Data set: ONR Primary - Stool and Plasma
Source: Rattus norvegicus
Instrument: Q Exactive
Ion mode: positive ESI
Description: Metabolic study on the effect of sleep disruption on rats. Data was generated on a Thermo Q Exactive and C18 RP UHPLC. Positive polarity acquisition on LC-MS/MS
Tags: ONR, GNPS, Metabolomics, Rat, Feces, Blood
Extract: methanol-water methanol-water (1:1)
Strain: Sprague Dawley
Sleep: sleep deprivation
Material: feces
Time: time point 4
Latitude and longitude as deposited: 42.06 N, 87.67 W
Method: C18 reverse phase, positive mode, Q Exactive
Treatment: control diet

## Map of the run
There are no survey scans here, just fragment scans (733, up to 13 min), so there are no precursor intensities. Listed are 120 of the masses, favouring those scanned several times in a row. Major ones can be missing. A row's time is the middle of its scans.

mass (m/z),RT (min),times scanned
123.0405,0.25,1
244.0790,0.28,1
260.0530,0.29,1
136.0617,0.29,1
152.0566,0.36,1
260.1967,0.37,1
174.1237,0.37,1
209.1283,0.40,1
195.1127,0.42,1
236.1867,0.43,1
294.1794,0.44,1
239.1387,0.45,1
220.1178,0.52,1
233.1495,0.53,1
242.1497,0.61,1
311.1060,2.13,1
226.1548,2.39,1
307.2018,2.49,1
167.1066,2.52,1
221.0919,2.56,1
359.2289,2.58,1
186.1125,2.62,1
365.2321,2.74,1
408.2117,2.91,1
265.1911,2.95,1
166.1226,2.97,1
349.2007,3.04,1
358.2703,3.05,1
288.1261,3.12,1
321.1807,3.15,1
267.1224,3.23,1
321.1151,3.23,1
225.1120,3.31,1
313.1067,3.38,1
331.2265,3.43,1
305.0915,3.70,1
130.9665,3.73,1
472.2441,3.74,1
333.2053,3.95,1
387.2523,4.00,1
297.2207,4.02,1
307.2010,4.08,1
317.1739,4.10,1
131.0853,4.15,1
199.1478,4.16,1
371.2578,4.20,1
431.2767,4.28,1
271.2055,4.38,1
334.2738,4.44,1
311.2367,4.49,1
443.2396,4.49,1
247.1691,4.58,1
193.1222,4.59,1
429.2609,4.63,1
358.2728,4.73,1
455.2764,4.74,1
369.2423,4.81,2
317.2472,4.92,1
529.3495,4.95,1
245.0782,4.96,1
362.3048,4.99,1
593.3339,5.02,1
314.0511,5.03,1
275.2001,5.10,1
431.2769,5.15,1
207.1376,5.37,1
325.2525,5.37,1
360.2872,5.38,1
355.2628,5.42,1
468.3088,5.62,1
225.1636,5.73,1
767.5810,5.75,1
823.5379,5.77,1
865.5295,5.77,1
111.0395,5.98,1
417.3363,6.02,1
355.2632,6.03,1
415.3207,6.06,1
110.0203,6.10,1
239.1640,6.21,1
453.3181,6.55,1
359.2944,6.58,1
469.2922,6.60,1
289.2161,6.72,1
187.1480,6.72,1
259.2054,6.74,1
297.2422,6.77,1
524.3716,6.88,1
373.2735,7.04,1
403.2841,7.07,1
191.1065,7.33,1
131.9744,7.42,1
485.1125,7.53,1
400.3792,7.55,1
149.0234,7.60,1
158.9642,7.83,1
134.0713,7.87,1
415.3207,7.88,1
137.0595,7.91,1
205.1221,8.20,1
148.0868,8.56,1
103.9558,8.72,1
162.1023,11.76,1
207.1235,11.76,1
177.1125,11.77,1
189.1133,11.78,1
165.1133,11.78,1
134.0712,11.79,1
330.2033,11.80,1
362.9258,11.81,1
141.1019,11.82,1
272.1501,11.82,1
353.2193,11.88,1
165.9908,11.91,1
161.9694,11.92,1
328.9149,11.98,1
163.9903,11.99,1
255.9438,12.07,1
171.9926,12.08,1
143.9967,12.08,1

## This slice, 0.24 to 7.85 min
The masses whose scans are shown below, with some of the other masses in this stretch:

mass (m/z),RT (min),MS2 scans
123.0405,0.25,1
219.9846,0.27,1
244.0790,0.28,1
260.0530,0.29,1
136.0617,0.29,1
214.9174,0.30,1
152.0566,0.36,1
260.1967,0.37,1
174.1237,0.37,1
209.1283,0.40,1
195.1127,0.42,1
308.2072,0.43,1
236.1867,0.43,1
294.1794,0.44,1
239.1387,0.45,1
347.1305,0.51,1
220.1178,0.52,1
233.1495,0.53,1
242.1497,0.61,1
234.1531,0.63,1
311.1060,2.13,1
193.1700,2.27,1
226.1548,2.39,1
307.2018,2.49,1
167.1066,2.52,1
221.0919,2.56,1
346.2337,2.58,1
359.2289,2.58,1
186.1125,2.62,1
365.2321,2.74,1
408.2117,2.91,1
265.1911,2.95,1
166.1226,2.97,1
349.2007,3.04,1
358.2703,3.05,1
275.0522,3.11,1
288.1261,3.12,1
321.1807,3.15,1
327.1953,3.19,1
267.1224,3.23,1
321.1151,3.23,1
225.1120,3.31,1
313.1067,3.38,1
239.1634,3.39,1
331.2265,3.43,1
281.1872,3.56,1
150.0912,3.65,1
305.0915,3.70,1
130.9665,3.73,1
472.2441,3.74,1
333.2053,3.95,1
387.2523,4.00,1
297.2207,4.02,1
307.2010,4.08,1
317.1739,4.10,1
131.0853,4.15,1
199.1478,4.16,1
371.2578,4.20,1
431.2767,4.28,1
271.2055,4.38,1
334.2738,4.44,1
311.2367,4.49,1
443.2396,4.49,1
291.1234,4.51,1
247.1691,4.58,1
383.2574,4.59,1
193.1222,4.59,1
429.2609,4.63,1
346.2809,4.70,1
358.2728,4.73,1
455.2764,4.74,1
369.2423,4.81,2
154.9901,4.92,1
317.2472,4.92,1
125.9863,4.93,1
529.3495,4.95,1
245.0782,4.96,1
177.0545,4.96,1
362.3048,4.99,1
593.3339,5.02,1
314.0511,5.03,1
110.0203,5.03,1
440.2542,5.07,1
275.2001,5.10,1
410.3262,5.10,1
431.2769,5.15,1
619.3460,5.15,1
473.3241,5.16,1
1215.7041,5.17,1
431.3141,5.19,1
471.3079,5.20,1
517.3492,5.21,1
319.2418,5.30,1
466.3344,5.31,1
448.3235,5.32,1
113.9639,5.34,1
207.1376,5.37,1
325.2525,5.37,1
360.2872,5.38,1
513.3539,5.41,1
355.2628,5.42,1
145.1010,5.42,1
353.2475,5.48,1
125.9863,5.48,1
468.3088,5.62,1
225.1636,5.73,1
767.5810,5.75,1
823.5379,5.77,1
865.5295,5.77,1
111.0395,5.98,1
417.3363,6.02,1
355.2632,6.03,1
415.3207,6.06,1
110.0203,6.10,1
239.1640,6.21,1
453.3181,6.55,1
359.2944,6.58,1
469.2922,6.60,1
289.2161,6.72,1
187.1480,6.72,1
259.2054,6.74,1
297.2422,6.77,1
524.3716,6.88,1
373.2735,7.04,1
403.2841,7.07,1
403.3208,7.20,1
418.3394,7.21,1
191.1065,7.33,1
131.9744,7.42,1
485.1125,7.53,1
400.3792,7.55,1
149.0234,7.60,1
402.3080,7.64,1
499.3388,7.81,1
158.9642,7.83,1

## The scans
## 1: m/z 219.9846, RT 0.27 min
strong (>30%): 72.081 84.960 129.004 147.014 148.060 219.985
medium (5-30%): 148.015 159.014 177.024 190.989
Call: No annotation.

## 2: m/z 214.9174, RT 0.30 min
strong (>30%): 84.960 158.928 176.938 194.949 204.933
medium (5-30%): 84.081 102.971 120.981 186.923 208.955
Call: Reads as inorganic or metal-containing ion. Confidence 0.80.

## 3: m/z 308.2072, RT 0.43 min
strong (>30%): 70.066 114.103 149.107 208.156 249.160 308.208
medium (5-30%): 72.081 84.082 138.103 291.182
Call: Mass differences fit NH3 to 291.182. Low-mass fragments fit 149.107 C9H13N2+, 138.103 C7H12N3+, 114.103 C5H12N3+.

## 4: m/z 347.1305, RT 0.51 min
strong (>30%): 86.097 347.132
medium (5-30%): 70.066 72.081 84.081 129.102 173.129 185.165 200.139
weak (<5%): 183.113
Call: Low-mass fragments fit 129.102 C6H13N2O+, 86.097 C5H12N+, 84.081 C5H10N+.

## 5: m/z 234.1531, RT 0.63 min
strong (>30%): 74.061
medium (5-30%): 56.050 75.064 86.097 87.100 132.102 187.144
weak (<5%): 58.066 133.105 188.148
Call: [M+H]+ of C10H20N2O4; a weak lead is Ile-Thr, CCC(C)C(N)C(=O)NC(C(=O)O)C(C)O or something close to it. Confidence 0.50. Class: Carboxylic acids and derivatives. What was isolated is the M+1 isotope of that ion.

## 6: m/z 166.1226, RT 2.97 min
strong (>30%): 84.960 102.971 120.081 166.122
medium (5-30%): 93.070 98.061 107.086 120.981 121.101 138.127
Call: Ion formula C10H16NO+; adduct and structure open.

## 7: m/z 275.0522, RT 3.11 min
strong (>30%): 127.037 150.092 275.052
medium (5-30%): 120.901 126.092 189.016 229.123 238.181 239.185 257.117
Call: No annotation.

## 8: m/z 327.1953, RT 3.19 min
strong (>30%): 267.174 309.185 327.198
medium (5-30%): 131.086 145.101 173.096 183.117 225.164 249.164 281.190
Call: Mass differences fit H2O to 309.185, CH2O2 to 281.190, C2H4O2 to 267.174. Low-mass fragments fit 145.101 C11H13+, 131.086 C10H11+.

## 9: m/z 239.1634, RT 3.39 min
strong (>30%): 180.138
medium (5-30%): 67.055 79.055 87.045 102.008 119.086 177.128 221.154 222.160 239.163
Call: Ion formula C14H23O3+; adduct and structure open. This scan alone may not settle the call.

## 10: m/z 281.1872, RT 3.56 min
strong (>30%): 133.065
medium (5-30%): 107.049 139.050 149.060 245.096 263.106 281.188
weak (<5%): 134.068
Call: Tentative composition C15H25N2O3+. Confidence 0.59.
Fragment ions:
- 281.188 = C15H25N2O3+ precursor
- 149.060 = C9H9O2+
- 139.050 = C6H7N2O2+
- 133.065 = C9H9O+
- 107.049 = C7H7O+

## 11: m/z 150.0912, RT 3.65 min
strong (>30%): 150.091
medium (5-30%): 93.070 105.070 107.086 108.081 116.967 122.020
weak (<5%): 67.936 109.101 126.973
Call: C9H12NO+; most likely C9H11NO as [M+H]+. No structure assigned.

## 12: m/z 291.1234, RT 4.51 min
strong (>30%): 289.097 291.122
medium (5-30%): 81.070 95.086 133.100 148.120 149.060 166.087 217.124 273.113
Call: Ion formula C16H19O5+; adduct and structure open. This scan alone may not settle the call.

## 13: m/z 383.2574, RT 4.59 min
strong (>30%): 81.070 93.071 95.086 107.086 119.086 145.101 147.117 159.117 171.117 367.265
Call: Tentative composition C25H35O3+. Confidence 0.72.
Fragment ions:
- 171.117 = C13H15+
- 159.117 = C12H15+
- 147.117 = C11H15+
- 145.101 = C11H13+
- 119.086 = C9H11+
- 107.086 = C8H11+
- 95.086 = C7H11+
- 93.071 = C7H9+
- 81.070 = C6H9+

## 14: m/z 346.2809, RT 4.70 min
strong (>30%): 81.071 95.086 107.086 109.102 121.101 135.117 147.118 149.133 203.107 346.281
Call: Low-mass fragments fit 135.117 C10H15+, 121.101 C9H13+, 109.102 C8H13+, 107.086 C8H11+, 95.086 C7H11+.

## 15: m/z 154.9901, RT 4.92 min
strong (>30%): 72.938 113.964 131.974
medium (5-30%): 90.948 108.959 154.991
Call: Reads as inorganic or metal-containing ion. Confidence 0.80.

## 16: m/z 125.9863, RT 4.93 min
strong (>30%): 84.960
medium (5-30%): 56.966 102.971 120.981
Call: Reads as calcium adduct ion (CaC3H4NO2+). Confidence 0.65.

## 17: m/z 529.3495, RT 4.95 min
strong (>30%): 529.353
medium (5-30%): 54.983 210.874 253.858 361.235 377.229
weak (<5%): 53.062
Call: Tentative composition C30H50NaO6+.

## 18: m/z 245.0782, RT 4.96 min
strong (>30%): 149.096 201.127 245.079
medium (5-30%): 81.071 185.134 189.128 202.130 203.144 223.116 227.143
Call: Ion formula C12H14NaO4+; adduct and structure open. This ion alone may not settle the call.

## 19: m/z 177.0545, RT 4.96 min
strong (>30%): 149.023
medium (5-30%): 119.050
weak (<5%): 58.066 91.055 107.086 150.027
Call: Ion formula C10H9O3+; adduct and structure open. This scan alone may not settle the call. Confidence 0.97.
Structure candidates for C10H10O4 [M+H-H2O]+, most likely first:
- Monoethyl phthalate, CCOC(=O)c1ccccc1C(=O)O: 26%
- none of these: 74%
Fragment ions:
- 149.023 = C8H5O3+
- 119.050 = C8H7O+
- 91.055 = C7H7+

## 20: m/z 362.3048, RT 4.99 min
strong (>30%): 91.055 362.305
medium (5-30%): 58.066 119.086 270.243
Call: [M]+ of C23H40NO2; a weak lead is C[N+](C)(CCCCCCCCCCCCCC(=O)O)Cc1ccccc1 or something close to it. Confidence 0.68.
Fragment ions:
- 362.305 = C23H40NO2+ precursor
- 270.243 = C16H32NO2+
- 119.086 = C9H11+
- 91.055 = C7H7+
- 58.066 = C3H8N+

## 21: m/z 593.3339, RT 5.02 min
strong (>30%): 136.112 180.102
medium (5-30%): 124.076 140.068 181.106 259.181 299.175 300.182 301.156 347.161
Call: [M+H]+ of C33H44N4O6; best candidate, uncertain: Urobilinogen, CCC1=C(C)C(Cc2[nH]c(Cc3[nH]c(CC4NC(=O)C(C)=C4CC)c(C)c3CCC(=O)O)c(CCC(=O)O)c2C)NC1=O. Confidence 0.60. Class: Tetrapyrroles and derivatives.
Structure candidates for C33H44N4O6 [M+H]+, most likely first:
- Urobilinogen, CCC1=C(C)C(Cc2[nH]c(Cc3[nH]c(CC4NC(=O)C(C)=C4CC)c(C)c3CCC(=O)O)c(CCC(=O)O)c2C)NC1=O: 60%
- CCC1=C(C)C(Cc2[nH]c(Cc3[nH]c(CC4NC(=O)C(CC)=C4C)c(C)c3CCC(=O)O)c(CCC(=O)O)c2C)NC1=O: 8%
- none of these: 32%
Fragment ions:
- 347.161 = C18H23N2O5+
- 301.156 = C17H21N2O3+
- 299.175 = C18H23N2O2+
- 259.181 = C16H23N2O+
- 180.102 = C10H14NO2+
- 136.112 = C9H14N+
- 124.076 = C7H10NO+

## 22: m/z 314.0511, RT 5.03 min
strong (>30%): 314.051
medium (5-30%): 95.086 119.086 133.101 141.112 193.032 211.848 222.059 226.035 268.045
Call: Tentative composition C13H16NO4S2+. This scan alone may not settle the call. Confidence 0.69.
Structure candidates for C13H15NO4S2 [M+H]+, most likely first:
- Rentiapril, O=C(O)C1CSC(c2ccccc2O)N1C(=O)CCS: 18%
- none of these: 82%
Fragment ions:
- 314.051 = C13H16NO4S2+ precursor
- 226.035 = C10H12NOS2+
- 222.059 = C11H12NO2S+
- 193.032 = C10H9O2S+
- 133.101 = C10H13+
- 119.086 = C9H11+
- 95.086 = C7H11+

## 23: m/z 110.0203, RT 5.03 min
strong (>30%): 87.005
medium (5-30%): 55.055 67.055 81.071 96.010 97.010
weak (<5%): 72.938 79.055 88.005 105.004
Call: Reads as inorganic or metal-containing ion. This scan alone may not settle the call. Confidence 0.90.

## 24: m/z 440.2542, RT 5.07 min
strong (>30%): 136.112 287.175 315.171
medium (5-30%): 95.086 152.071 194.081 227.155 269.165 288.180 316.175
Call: Tentative composition C25H34N3O4+. This ion alone may not settle the call. Confidence 0.84.
Fragment ions:
- 315.171 = C18H23N2O3+
- 287.175 = C17H23N2O2+
- 269.165 = C17H21N2O+
- 227.155 = C15H19N2+
- 194.081 = C10H12NO3+
- 152.071 = C8H10NO2+
- 136.112 = C9H14N+
- 95.086 = C7H11+

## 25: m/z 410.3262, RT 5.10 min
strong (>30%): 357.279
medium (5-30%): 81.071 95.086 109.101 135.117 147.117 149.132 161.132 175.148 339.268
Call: [M+NH4]+ of C24H40O4; probably Deoxycholic acid, CC(CCC(=O)O)C1CCC2C3CCC4CC(O)CCC4(C)C3CC(O)C12C or a near isomer. Confidence 0.82. Class: Steroids and steroid derivatives.
Structure candidates for C24H40O4 [M+NH4]+, most likely first:
- Deoxycholic acid, CC(CCC(=O)O)C1CCC2C3CCC4CC(O)CCC4(C)C3CC(O)C12C: 26%
- Hyodeoxycholic acid, CC(CCC(=O)O)C1CCC2C3CC(O)C4CC(O)CCC4(C)C3CCC12C: 8%
- ChenoDeoxyCholic acid, CC(CCC(=O)O)C1CCC2C3C(O)CC4CC(O)CCC4(C)C3CCC12C: 8%
- CC(CCC(=O)O)C1CCC2C3CCC4CC(O)CCC4(C)C3C(O)CC12C: 4%
- 11beta,12beta-Dihydroxy-5beta-cholan-24-oic Acid, CC(CCC(=O)O)C1CCC2C3CCC4CCCCC4(C)C3C(O)C(O)C12C: 4%
- none of these: 50%
Fragment ions:
- 357.279 = C24H37O2+
- 339.268 = C24H35O+
- 175.148 = C13H19+
- 161.132 = C12H17+
- 149.132 = C11H17+
- 147.117 = C11H15+
- 135.117 = C10H15+
- 109.101 = C8H13+
- 95.086 = C7H11+
- 81.071 = C6H9+

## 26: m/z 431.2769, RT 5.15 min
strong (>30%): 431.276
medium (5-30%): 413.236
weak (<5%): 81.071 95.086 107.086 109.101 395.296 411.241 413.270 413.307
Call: C24H40NaO5+; most likely C24H40O5 as [M+Na]+. No structure assigned. Confidence 0.90.
Structure candidates for C24H40O5 [M+Na]+, most likely first:
- Muricholic acid, CC(CCC(=O)O)C1CCC2C3C(O)C(O)C4CC(O)CCC4(C)C3CCC12C: 10%
- none of these: 90%
Fragment ions:
- 431.276 = C24H40NaO5+ precursor
- 109.101 = C8H13+
- 107.086 = C8H11+
- 95.086 = C7H11+
- 81.071 = C6H9+

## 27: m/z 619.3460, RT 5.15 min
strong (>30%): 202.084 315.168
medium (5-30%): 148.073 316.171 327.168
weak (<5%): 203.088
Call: [M+Na]+ of C33H48N4O6, probably Stercobilinogen, CCC1C(=O)NC(Cc2[nH]c(Cc3[nH]c(CC4NC(=O)C(C)C4CC)c(C)c3CCC(=O)O)c(CCC(=O)O)c2C)C1C. Confidence 0.77.
Structure candidates for C33H48N4O6 [M+Na]+, most likely first:
- Stercobilinogen, CCC1C(=O)NC(Cc2[nH]c(Cc3[nH]c(CC4NC(=O)C(C)C4CC)c(C)c3CCC(=O)O)c(CCC(=O)O)c2C)C1C: 77%
- none of these: 23%
Fragment ions:
- 327.168 = C17H24N2NaO3+
- 315.168 = C16H24N2NaO3+
- 202.084 = C10H13NNaO2+
- 148.073 = C7H11NNaO+

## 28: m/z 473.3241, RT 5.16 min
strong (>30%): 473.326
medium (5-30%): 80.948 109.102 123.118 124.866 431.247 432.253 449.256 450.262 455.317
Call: Low-mass fragments fit 109.102 C8H13+.

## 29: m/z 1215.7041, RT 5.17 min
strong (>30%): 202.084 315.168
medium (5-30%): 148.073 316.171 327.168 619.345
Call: Elutes with scan 27, and the two masses fit one molecule, C33H48N4O6, as [M+Na]+ there and [2M+Na]+ here. So this ion is probably C66H96N8NaO12+.
Fragment ions:
- 148.073 = C7H11NNaO+

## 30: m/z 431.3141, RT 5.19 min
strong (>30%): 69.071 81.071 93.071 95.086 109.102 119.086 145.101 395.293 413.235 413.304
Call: Ion formula C27H43O4+; adduct and structure open. Confidence 0.97. Class: Steroids and steroid derivatives. This scan alone may not settle the call.
Fragment ions:
- 145.101 = C11H13+
- 119.086 = C9H11+
- 109.102 = C8H13+
- 95.086 = C7H11+
- 93.071 = C7H9+
- 81.071 = C6H9+
- 69.071 = C5H9+

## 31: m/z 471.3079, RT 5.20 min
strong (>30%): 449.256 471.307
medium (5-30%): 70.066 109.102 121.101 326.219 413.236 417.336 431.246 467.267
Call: Low-mass fragments fit 121.101 C9H13+, 109.102 C8H13+.

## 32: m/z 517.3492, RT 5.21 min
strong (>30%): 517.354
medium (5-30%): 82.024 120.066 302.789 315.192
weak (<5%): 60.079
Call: Tentative composition C29H50NaO6+. This scan alone may not settle the call.

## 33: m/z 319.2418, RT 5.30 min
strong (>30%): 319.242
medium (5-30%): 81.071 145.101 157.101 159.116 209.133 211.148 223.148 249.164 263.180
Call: Tentative composition C24H31+. Confidence 0.77.
Fragment ions:
- 319.242 = C24H31+ precursor
- 263.180 = C20H23+
- 249.164 = C19H21+
- 223.148 = C17H19+
- 211.148 = C16H19+
- 209.133 = C16H17+
- 159.116 = C12H15+
- 157.101 = C12H13+
- 145.101 = C11H13+
- 81.071 = C6H9+

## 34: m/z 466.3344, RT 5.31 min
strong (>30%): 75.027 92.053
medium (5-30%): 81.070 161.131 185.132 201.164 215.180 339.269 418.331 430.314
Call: [M+H]+ of C27H47NO3S; a weak lead is CSCCNC(=O)CCC(C)C1CCC2C3C(O)CC4CC(O)CCC4(C)C3CCC12C or something close to it. Confidence 0.51. Class: Steroids and steroid derivatives.
Structure candidates for C27H47NO3S [M+H]+, most likely first:
- CSCCNC(=O)CCC(C)C1CCC2C3C(O)CC4CC(O)CCC4(C)C3CCC12C: 20%
- CSCCNC(=O)CCC(C)C1CCC2C3CCC4CC(O)CCC4(C)C3CC(O)C12C: 8%
- CSCCNC(=O)CCC(C)C1CCC2C3CC(O)C4CC(O)CCC4(C)C3CCC12C (in silico): 5%
- none of these: 67%
Fragment ions:
- 430.314 = C27H44NOS+
- 339.269 = C24H35O+
- 215.180 = C16H23+
- 201.164 = C15H21+
- 185.132 = C14H17+
- 92.053 = C3H10NS+
- 81.070 = C6H9+
- 75.027 = C3H7S+

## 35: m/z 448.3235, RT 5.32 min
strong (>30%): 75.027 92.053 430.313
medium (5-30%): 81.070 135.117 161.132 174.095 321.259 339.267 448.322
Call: Appears at about the same time as scan 34, and the two masses fit one molecule, C27H47NO3S, as [M+H]+ there and [M+H-H2O]+ here. That would make the ion C27H46NO2S+.
Fragment ions:
- 448.322 = C27H46NO2S+ precursor
- 430.313 = C27H44NOS+
- 321.259 = C24H33+
- 174.095 = C8H16NOS+
- 161.132 = C12H17+
- 135.117 = C10H15+
- 92.053 = C3H10NS+
- 81.070 = C6H9+
- 75.027 = C3H7S+

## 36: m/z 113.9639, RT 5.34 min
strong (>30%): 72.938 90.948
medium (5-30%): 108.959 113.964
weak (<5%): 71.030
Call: Reads as iron adduct ion (FeC2H4NO+). Confidence 0.97.

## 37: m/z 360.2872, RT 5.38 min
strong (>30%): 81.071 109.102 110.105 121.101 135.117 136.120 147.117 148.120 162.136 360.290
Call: Low-mass fragments fit 147.117 C11H15+, 135.117 C10H15+, 121.101 C9H13+, 109.102 C8H13+.

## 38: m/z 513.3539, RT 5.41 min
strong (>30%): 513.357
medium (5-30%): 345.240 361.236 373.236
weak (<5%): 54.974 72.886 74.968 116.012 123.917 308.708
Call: C30H50NaO5+; most likely C30H50O5 as [M+Na]+. No structure assigned. Confidence 0.70.
Fragment ions:
- 513.357 = C30H50NaO5+ precursor
- 373.236 = C21H34NaO4+
- 361.236 = C20H34NaO4+
- 345.240 = C20H34NaO3+

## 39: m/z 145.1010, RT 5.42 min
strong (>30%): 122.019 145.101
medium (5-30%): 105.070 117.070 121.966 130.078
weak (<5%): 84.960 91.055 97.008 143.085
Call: Ion formula C11H13+; adduct and structure open.

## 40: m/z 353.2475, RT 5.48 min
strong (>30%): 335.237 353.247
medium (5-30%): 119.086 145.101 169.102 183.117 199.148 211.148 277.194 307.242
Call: C24H33O2+; most likely C24H36O4 as [M+H-2H2O]+. No structure assigned. Confidence 0.77. Class: Steroids and steroid derivatives.
Structure candidates, most likely first:
- 3,12-Diketocholanic acid, CC(CCC(=O)O)C1CCC2C3CCC4CC(=O)CCC4(C)C3CC(=O)C12C as [M+H-2H2O]+: 46%
- 3-Oxo-5beta-chola-8(14),11-dien-24-oic Acid, CC(CCC(=O)O)C1CCC2=C3CCC4CC(=O)CCC4(C)C3C=CC21C as [M+H-H2O]+: 6%
- 7,12-Dioxo-5beta-cholan-24-oic acid, CC(CCC(=O)O)C1CCC2C3C(=O)CC4CCCCC4(C)C3CC(=O)C12C as [M+H-2H2O]+: 3%
- none of these: 45%
Fragment ions:
- 353.247 = C24H33O2+ precursor
- 335.237 = C24H31O+
- 307.242 = C23H31+
- 211.148 = C16H19+
- 199.148 = C15H19+
- 183.117 = C14H15+
- 169.102 = C13H13+
- 145.101 = C11H13+
- 119.086 = C9H11+

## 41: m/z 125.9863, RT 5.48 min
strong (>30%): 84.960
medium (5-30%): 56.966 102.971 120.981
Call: Reads as calcium adduct ion (CaC3H4NO2+). Confidence 0.65.

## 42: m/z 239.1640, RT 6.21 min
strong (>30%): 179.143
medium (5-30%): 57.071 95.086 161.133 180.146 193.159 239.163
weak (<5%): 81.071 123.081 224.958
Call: [M+H]+ of C14H22O3; a weak lead is 3,4-Dimethyl-5-pentyl-2-furanpropanoic acid, CCCCCc1oc(CCC(=O)O)c(C)c1C or something close to it. Confidence 0.56.
Structure candidates for C14H22O3 [M+H]+, most likely first:
- 3,4-Dimethyl-5-pentyl-2-furanpropanoic acid, CCCCCc1oc(CCC(=O)O)c(C)c1C: 43%
- none of these: 57%
Fragment ions:
- 239.163 = C14H23O3+ precursor
- 193.159 = C13H21O+
- 179.143 = C12H19O+
- 161.133 = C12H17+
- 123.081 = C8H11O+
- 95.086 = C7H11+
- 81.071 = C6H9+
- 57.071 = C4H9+

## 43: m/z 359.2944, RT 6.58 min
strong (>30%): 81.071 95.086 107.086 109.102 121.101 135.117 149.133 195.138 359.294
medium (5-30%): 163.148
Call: [M+H-H2O]+ of C24H40O3; best candidate, uncertain: Lithocholic acid, CC(CCC(=O)O)C1CCC2C3CCC4CC(O)CCC4(C)C3CCC12C. Confidence 0.61. Class: Steroids and steroid derivatives.
Structure candidates for C24H40O3 [M+H-H2O]+, most likely first:
- Lithocholic acid, CC(CCC(=O)O)C1CCC2C3CCC4CC(O)CCC4(C)C3CCC12C: 61%
- CC(CCC(=O)O)C1CCC2C3CCC4CCCC(O)C4(C)C3CCC12C: 4%
- 7alpha-Hydroxy-5beta-cholan-24-oic Acid, CC(CCC(=O)O)C1CCC2C3C(O)CC4CCCCC4(C)C3CCC12C: 3%
- none of these: 32%
Fragment ions:
- 359.294 = C24H39O2+ precursor
- 195.138 = C12H19O2+
- 163.148 = C12H19+
- 149.133 = C11H17+
- 135.117 = C10H15+
- 121.101 = C9H13+
- 109.102 = C8H13+
- 107.086 = C8H11+
- 95.086 = C7H11+
- 81.071 = C6H9+

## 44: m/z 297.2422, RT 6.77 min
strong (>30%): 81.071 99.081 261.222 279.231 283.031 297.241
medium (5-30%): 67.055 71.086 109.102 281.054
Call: Mass differences fit H2O to 279.231, 2 H2O to 261.222. Low-mass fragments fit 109.102 C8H13+, 99.081 C6H11O+.

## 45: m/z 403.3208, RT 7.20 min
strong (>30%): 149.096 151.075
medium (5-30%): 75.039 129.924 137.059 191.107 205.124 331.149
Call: Tentative composition C26H43O3+. Confidence 0.61.
Fragment ions:
- 191.107 = C12H15O2+
- 151.075 = C9H11O2+
- 149.096 = C10H13O+
- 137.059 = C8H9O2+

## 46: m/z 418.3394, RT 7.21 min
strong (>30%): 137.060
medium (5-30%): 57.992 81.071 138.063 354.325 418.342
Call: Tentative composition C27H45O3+. What was isolated is the M+1 isotope of that ion. Confidence 0.84.

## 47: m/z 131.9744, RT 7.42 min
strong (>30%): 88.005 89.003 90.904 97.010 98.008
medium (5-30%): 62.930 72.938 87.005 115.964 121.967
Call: Unknown.

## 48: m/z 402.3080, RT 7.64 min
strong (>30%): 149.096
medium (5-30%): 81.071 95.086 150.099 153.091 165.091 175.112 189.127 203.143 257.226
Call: Tentative composition C26H41O3+. What was isolated is the M+1 isotope of that ion. Confidence 0.87.

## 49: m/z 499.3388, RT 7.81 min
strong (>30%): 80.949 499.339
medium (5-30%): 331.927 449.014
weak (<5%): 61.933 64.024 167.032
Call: Tentative composition C29H48NaO5+. This ion alone may not settle the call.

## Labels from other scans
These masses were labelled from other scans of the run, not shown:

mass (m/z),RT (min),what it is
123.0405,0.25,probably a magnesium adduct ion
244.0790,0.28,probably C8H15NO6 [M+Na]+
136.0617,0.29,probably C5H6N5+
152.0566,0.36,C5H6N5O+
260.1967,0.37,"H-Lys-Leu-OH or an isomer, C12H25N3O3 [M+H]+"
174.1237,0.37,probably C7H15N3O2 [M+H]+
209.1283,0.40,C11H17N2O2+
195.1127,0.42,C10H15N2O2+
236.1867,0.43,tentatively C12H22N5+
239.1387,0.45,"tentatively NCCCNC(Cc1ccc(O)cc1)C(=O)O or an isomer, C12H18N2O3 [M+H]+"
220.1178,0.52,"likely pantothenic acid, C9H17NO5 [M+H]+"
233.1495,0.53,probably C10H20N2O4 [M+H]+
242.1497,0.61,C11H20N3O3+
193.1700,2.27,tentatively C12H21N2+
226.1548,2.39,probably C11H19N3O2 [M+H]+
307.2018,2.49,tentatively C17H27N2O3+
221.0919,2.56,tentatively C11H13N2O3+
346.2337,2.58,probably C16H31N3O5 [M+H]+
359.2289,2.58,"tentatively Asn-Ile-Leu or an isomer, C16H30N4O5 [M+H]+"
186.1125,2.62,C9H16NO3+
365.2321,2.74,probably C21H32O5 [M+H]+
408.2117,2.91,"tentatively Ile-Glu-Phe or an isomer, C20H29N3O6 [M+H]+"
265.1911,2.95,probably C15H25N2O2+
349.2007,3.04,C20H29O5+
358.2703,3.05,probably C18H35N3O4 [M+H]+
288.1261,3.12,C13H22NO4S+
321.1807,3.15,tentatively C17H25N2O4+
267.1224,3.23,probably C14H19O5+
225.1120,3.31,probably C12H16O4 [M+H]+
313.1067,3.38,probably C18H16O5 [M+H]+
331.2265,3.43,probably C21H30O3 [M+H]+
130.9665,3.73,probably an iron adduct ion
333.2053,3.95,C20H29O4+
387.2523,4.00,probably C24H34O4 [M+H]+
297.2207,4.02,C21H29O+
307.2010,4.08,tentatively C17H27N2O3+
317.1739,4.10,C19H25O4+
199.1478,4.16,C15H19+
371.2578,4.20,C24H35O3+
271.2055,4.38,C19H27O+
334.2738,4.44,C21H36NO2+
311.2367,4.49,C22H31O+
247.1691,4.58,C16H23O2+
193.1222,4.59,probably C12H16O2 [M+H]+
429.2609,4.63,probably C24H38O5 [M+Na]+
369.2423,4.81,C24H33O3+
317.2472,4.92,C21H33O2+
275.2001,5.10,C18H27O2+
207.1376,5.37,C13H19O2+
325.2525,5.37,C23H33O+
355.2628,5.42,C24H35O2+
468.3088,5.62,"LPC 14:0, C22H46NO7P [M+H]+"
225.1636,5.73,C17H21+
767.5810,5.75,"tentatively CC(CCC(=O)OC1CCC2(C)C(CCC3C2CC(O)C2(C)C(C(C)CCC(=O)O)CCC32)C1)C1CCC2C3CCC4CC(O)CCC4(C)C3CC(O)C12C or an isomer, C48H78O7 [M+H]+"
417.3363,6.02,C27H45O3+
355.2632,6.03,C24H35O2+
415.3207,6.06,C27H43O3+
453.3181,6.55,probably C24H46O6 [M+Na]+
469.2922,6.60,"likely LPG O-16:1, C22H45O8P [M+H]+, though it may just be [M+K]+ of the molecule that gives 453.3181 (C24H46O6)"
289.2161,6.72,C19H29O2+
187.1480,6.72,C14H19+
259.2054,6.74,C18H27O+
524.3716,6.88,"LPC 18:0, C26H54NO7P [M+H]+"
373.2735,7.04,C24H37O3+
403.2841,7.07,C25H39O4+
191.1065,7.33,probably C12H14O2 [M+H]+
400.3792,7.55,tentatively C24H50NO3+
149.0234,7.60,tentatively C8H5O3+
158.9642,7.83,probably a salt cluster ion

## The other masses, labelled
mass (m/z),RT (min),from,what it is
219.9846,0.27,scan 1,unknown
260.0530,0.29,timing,probably [M+K]+ of the molecule that gives 244.0790 (C8H15NO6)
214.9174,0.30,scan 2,probably an inorganic or metal-containing ion
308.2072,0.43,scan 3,unknown
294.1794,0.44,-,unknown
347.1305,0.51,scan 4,unknown
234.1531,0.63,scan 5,perhaps an isotope peak of C10H21N2O4+
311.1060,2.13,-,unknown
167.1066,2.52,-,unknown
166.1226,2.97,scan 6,probably C10H16NO+
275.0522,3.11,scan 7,unknown
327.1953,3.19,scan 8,unknown
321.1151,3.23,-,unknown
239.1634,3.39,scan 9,probably C14H23O3+
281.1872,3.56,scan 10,tentatively C15H25N2O3+
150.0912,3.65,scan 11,probably C9H11NO [M+H]+
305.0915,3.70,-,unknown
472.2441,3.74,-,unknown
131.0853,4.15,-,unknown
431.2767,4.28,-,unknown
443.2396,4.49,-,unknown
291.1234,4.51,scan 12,probably C16H19O5+
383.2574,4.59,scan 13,tentatively C25H35O3+
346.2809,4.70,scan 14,unknown
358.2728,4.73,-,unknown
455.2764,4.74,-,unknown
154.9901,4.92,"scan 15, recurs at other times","probably an inorganic or metal-containing ion (perhaps background, or a peak's tail)"
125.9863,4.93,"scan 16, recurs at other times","probably a calcium adduct ion (perhaps background, or a peak's tail)"
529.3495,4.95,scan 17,tentatively C30H50NaO6+
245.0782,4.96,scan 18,probably C12H14NaO4+
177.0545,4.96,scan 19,probably C10H9O3+
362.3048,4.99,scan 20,"tentatively C[N+](C)(CCCCCCCCCCCCCC(=O)O)Cc1ccccc1 or an isomer, C23H40NO2 [M]+"
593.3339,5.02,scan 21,"tentatively Urobilinogen, C33H44N4O6 [M+H]+"
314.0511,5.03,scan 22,tentatively C13H16NO4S2+
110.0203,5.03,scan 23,probably an inorganic or metal-containing ion
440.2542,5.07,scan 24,tentatively C25H34N3O4+
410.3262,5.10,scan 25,"likely Deoxycholic acid or an isomer, C24H40O4 [M+NH4]+"
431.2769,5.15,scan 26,probably C24H40O5 [M+Na]+
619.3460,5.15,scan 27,"likely Stercobilinogen, C33H48N4O6 [M+Na]+"
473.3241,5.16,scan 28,unknown
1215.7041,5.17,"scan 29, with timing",probably [2M+Na]+ of the molecule that gives 619.3460 (likely Stercobilinogen)
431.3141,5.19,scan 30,probably C27H43O4+
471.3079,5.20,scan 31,unknown
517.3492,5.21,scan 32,tentatively C29H50NaO6+
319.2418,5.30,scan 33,tentatively C24H31+
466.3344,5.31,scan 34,"tentatively CSCCNC(=O)CCC(C)C1CCC2C3C(O)CC4CC(O)CCC4(C)C3CCC12C or an isomer, C27H47NO3S [M+H]+"
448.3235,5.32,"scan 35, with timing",probably [M+H-H2O]+ of the molecule that gives 466.3344 (C27H47NO3S)
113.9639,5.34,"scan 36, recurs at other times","probably an iron adduct ion (perhaps background, or a peak's tail)"
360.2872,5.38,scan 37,unknown
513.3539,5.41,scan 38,probably C30H50O5 [M+Na]+
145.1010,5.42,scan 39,probably C11H13+
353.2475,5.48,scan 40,probably C24H36O4 [M+H-2H2O]+
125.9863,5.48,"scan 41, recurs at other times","probably a calcium adduct ion (perhaps background, or a peak's tail)"
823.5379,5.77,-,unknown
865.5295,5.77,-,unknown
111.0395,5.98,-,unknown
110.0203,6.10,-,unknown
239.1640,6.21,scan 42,"tentatively 3,4-Dimethyl-5-pentyl-2-furanpropanoic acid or an isomer, C14H22O3 [M+H]+"
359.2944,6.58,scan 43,"tentatively Lithocholic acid, C24H40O3 [M+H-H2O]+"
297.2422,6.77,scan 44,unknown
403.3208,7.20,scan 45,tentatively C26H43O3+
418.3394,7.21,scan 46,perhaps an isotope peak of C27H45O3+
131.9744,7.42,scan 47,unknown
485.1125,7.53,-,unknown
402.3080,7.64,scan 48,perhaps an isotope peak of C26H41O3+
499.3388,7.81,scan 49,tentatively C29H48NaO5+

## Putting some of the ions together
- At 0.28 min, 2 masses probably come from one molecule, C8H15NO6: 244.0790 [M+Na]+ and 260.0530 [M+K]+.
- At 5.15 min, 2 masses probably come from one molecule, likely Stercobilinogen (C33H48N4O6): 619.3460 [M+Na]+ and 1215.7041 [2M+Na]+.
- At 5.31 min, 2 masses probably come from one molecule, tentatively CSCCNC(=O)CCC(C)C1CCC2C3C(O)CC4CC(O)CCC4(C)C3CCC12C or an isomer (C27H47NO3S): 466.3344 [M+H]+ and 448.3235 [M+H-H2O]+.